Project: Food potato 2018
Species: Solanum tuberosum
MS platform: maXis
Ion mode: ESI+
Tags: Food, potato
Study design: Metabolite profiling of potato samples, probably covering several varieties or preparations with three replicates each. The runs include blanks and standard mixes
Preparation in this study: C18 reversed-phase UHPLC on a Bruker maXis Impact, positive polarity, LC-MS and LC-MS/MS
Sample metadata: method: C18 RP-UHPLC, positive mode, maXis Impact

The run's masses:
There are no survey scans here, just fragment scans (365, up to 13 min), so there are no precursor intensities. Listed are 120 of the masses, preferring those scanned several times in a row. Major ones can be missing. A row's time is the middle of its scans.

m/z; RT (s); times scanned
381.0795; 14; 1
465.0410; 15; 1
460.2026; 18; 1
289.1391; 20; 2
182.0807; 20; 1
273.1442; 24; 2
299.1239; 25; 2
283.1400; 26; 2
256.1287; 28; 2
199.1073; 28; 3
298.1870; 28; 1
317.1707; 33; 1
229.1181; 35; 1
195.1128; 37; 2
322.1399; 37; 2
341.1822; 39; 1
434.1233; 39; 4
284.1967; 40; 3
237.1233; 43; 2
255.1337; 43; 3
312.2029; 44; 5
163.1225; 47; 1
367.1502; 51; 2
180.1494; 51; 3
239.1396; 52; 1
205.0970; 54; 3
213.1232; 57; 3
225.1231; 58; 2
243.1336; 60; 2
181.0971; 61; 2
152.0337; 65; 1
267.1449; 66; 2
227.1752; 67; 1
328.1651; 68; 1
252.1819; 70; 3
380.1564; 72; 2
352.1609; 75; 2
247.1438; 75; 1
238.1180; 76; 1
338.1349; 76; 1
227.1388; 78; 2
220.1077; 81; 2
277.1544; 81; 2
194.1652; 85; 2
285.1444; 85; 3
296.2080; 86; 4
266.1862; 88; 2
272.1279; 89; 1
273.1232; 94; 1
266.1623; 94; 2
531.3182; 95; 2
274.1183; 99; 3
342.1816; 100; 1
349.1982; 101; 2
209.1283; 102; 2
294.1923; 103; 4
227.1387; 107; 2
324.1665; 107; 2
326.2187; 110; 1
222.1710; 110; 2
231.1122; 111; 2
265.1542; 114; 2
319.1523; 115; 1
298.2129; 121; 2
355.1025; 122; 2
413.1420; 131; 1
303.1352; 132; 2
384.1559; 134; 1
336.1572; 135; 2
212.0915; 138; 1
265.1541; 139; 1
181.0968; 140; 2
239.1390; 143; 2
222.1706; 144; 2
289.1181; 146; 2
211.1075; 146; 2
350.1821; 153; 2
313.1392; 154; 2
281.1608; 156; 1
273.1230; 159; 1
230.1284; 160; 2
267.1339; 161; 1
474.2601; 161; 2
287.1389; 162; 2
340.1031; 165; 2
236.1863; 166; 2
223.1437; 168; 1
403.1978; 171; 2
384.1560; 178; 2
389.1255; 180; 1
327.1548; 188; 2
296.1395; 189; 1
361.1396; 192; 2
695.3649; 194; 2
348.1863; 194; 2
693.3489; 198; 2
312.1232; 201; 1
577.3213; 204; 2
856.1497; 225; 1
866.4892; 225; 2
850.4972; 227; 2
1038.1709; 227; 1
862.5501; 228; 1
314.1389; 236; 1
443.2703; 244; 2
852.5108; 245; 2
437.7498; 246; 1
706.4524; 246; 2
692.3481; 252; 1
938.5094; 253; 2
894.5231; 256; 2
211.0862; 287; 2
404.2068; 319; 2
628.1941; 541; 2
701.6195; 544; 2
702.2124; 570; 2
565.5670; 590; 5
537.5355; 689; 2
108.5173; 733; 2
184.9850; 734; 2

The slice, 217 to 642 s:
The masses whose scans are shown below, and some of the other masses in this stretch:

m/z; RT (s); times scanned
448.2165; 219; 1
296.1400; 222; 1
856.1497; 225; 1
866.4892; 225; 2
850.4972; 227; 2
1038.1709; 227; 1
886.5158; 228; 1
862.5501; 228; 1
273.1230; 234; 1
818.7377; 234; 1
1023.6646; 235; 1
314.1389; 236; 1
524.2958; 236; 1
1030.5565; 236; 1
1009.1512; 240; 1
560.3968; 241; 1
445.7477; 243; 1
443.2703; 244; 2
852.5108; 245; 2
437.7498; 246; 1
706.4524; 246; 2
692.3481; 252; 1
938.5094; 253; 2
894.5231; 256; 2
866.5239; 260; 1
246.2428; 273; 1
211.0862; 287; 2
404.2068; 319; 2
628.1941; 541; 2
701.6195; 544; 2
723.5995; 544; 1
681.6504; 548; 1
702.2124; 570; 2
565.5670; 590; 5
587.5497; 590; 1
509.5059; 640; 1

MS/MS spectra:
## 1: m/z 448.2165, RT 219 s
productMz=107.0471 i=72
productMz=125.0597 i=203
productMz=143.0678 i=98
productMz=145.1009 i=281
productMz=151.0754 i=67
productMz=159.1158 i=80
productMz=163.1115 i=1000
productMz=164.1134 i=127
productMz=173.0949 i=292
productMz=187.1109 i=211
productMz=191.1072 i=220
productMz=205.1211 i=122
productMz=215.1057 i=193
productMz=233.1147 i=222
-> Likely formula C20H30O10 ([M+NH4]+, ion C20H34NO10+).
Assigned peaks:
- 215.1057 C14H15O2+
- 205.1211 C13H17O2+
- 187.1109 C13H15O+
- 173.0949 C12H13O+
- 163.1115 C11H15O+
- 159.1158 C12H15+
- 151.0754 C9H11O2+
- 145.1009 C11H13+
- 125.0597 C7H9O2+
Ranked candidates for C20H30O10 [M+NH4]+:
- CC(C=CC(=O)O)=CC=CCC(OC1OC(CO)C(O)C(O)C1O)C(C)CC(=O)O, p=0.41
- none of these, p=0.59

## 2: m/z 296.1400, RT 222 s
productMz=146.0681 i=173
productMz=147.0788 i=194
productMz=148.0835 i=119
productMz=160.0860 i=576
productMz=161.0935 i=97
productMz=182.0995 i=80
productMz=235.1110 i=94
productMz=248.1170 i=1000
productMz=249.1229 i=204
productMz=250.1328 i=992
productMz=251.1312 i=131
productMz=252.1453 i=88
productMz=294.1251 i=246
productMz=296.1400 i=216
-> Likely formula C17H17N3O2 ([M+H]+, ion C17H18N3O2+).
Assigned peaks:
- 296.1400 C17H18N3O2+ (precursor)
- 250.1328 C16H16N3+ (CH2O2 lost)
- 248.1170 C16H14N3+ (CH4O2 lost)
- 160.0860 C9H10N3+ (C8H8O2 lost)
- 147.0788 C8H9N3+•

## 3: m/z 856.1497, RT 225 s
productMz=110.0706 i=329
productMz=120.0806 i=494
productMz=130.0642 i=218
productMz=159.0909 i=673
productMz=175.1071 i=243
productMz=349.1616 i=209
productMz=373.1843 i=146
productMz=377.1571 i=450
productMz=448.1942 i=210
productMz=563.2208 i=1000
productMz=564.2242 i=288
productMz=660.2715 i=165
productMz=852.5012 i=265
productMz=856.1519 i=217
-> Small ions: 159.0909 C10H11N2+, 130.0642 C9H8N+, 120.0806 C8H10N+, 110.0706 C5H8N3+. Often a marker: 159.0909 (tryptophan immonium), 130.0642 (indole methylene), 120.0806 (phenylalanine immonium); isomers are possible.

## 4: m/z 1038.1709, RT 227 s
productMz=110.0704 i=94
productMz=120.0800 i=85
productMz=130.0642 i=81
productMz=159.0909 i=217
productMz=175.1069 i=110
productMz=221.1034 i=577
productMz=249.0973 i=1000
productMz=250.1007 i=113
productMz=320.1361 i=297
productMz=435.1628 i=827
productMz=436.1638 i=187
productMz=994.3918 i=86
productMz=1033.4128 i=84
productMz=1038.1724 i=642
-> Small ions: 159.0909 C10H11N2+, 130.0642 C9H8N+, 120.0800 C8H10N+, 110.0704 C5H8N3+. Often a marker: 159.0909 (tryptophan immonium); isomers are possible.

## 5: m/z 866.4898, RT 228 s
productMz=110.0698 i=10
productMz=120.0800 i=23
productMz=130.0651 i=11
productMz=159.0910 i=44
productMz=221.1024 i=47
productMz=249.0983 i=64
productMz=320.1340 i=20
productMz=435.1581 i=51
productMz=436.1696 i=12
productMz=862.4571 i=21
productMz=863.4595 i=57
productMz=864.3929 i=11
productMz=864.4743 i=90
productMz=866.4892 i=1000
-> Small ions: 159.0910 C10H11N2+, 130.0651 C9H8N+, 120.0800 C8H10N+. Often a marker: 159.0910 (tryptophan immonium), 120.0800 (phenylalanine immonium); isomers are possible.

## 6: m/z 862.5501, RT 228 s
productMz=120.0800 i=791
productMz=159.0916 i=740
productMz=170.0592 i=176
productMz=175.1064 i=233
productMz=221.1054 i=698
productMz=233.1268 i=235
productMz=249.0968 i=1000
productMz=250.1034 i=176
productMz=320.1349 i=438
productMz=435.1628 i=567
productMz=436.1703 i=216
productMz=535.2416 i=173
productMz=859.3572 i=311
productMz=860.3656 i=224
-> Small ions: 120.0800 C8H10N+. Often a marker: 120.0800 (phenylalanine immonium); isomers are possible.

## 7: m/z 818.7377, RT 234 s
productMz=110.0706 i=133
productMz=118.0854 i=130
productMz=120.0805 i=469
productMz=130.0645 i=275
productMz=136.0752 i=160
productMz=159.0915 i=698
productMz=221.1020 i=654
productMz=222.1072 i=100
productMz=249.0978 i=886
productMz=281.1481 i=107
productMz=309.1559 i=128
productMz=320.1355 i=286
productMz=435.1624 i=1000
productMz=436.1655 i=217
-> Small ions: 159.0915 C10H11N2+, 130.0645 C9H8N+, 120.0805 C8H10N+, 118.0854 C5H12NO2+, 110.0706 C5H8N3+. Often a marker: 159.0915 (tryptophan immonium), 130.0645 (indole methylene), 120.0805 (phenylalanine immonium); isomers are possible.

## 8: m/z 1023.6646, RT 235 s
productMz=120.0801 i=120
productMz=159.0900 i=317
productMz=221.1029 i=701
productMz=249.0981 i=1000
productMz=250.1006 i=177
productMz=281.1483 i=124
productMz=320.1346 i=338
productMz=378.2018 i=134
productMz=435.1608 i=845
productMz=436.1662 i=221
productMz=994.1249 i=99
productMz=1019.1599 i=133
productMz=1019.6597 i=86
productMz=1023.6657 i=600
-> Small ions: 120.0801 C8H10N+.

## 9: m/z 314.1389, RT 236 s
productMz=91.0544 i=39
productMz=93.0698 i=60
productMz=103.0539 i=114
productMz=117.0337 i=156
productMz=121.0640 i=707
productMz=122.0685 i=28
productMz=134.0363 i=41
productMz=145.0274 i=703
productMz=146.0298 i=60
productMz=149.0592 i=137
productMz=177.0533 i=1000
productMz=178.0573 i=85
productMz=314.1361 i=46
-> feruloyltyramine, C18H19NO4, [M+H]+, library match (level 2). SMILES C(=CC(=O)NCCc1ccc(O)cc1)c1ccc(O)c(OC)c1. Belongs to Benzenoids / Phenols.
Assigned peaks:
- 314.1361 C18H20NO4+ (precursor)
- 177.0533 C10H9O3+ feruloyl acylium
- 149.0592 C9H9O2+ from *C=Cc1ccc(O)c(OC)c1
- 145.0274 C9H5O2+ (C9H15NO2 lost)
- 121.0640 C8H9O+ from *CCc1ccc(O)cc1
- 117.0337 C8H5O+ (C10H15NO3 lost)
- 103.0539 C8H7+
- 93.0698 C7H9+
- 91.0544 C7H7+ benzyl/tropylium

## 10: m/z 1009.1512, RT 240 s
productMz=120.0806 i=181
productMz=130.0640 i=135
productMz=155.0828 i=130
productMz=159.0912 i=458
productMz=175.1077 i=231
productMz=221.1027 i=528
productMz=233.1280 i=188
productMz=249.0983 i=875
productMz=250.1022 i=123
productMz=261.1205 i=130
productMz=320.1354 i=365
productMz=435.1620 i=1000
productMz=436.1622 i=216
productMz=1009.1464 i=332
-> Small ions: 159.0912 C10H11N2+, 130.0640 C9H8N+, 120.0806 C8H10N+. Often a marker: 159.0912 (tryptophan immonium), 120.0806 (phenylalanine immonium); isomers are possible.

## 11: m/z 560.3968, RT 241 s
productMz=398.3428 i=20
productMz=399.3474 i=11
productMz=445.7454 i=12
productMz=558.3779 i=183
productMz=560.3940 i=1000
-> Tentative composition C33H54NO6+. This scan alone may not settle the call.

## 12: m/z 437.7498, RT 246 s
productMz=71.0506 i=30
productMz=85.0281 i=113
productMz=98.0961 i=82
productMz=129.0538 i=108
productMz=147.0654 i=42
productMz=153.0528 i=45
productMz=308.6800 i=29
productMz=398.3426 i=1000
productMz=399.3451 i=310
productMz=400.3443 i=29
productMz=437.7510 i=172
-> Small ions: 98.0961 C6H12N+, 85.0281 C4H5O2+.

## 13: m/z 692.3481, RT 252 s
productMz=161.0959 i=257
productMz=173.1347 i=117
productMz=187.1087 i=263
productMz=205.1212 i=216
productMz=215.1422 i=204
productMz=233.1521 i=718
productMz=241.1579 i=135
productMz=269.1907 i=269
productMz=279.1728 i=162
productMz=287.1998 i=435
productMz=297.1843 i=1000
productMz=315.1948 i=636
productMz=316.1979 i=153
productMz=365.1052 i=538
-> Likely formula C32H50O15 ([M+NH4]+, ion C32H54NO15+). Class: Prenol lipids.
Assigned peaks:
- 365.1052 C14H21O11+
- 315.1948 C20H27O3+
- 297.1843 C20H25O2+
- 287.1998 C19H27O2+
- 279.1728 C20H23O+
- 241.1579 C17H21O+
- 233.1521 C15H21O2+
- 215.1422 C15H19O+
- 205.1212 C13H17O2+
- 161.0959 C11H13O+

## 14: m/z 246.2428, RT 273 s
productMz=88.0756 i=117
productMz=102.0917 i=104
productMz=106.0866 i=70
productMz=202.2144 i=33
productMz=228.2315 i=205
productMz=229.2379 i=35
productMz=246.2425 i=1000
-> Ion formula C14H32NO2+; adduct and structure open.
Assigned peaks:
- 246.2425 C14H32NO2+ (precursor)
- 228.2315 C14H30NO+ (H2O lost)

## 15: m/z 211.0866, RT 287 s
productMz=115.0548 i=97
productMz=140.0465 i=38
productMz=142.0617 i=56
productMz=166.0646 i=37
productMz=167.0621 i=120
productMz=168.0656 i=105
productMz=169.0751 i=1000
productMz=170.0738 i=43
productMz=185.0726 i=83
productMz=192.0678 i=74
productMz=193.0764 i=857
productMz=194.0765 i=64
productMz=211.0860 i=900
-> [M+H]+ of 1-acetyl beta carboline (C13H10N2O); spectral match. CC(=O)c1nccc2c1[nH]c1ccccc12.
Assigned peaks:
- 211.0860 C13H11N2O+ (precursor)
- 193.0764 C13H9N2+ (H2O lost)
- 169.0751 C11H9N2+ (C2H2O lost)
- 166.0646 C12H8N+ (CH3NO lost)

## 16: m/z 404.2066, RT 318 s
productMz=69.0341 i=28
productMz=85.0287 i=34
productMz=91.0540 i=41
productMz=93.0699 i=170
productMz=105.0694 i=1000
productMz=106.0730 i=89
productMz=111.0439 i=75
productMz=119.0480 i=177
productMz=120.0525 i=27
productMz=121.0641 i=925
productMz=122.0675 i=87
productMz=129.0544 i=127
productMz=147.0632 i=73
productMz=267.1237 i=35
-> Ion formula C22H30NO6+; adduct and structure open.
Assigned peaks:
- 129.0544 C6H9O3+
- 121.0641 C8H9O+
- 119.0480 C8H7O+
- 111.0439 C6H7O2+
- 105.0694 C8H9+
- 93.0699 C7H9+
- 91.0540 C7H7+

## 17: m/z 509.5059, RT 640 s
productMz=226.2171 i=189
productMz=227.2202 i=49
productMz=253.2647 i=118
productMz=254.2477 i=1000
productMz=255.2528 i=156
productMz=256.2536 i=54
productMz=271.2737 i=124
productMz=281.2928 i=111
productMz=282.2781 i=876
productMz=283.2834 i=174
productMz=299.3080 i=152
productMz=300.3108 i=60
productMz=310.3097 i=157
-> Tentatively N-[2-(tetradecanoylamino)ethyl]hexadecanamide, CCCCCCCCCCCCCCCC(=O)NCCNC(=O)CCCCCCCCCCCCC or a related isomer (C32H64N2O2, [M+H]+). Class: Fatty Acyls.
Assigned peaks:
- 310.3097 C20H40NO+ (C12H25NO lost)
- 282.2781 C18H36NO+
- 281.2928 C18H37N2+
- 271.2737 C16H35N2O+
- 254.2477 C16H32NO+

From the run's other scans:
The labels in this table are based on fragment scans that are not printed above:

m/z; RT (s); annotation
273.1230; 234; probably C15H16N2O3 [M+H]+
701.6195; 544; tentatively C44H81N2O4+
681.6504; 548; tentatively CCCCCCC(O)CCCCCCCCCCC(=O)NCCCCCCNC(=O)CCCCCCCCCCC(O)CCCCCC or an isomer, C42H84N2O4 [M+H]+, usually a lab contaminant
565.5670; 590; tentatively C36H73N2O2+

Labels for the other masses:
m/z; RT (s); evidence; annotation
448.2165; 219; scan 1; probably C20H30O10 [M+NH4]+
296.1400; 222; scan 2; probably C17H17N3O2 [M+H]+
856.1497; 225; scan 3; no label
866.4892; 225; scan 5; no label
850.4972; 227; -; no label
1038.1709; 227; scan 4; no label
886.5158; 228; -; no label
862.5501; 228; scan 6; no label
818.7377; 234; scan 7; no label
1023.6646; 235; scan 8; no label
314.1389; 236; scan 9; putatively feruloyltyramine, C18H19NO4 [M+H]+
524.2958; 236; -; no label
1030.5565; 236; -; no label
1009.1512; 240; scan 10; no label
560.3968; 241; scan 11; tentatively C33H54NO6+
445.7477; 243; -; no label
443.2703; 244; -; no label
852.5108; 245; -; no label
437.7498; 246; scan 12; no label
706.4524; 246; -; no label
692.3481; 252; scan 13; probably C32H50O15 [M+NH4]+
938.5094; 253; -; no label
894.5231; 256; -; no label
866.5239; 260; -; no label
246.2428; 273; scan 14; C14H32NO2+
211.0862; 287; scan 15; putatively 1-acetyl beta carboline, C13H10N2O [M+H]+
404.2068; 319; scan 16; C22H30NO6+
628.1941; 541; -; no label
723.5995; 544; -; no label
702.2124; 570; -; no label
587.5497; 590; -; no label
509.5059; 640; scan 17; tentatively N-[2-(tetradecanoylamino)ethyl]hexadecanamide or an isomer, C32H64N2O2 [M+H]+, usually a lab contaminant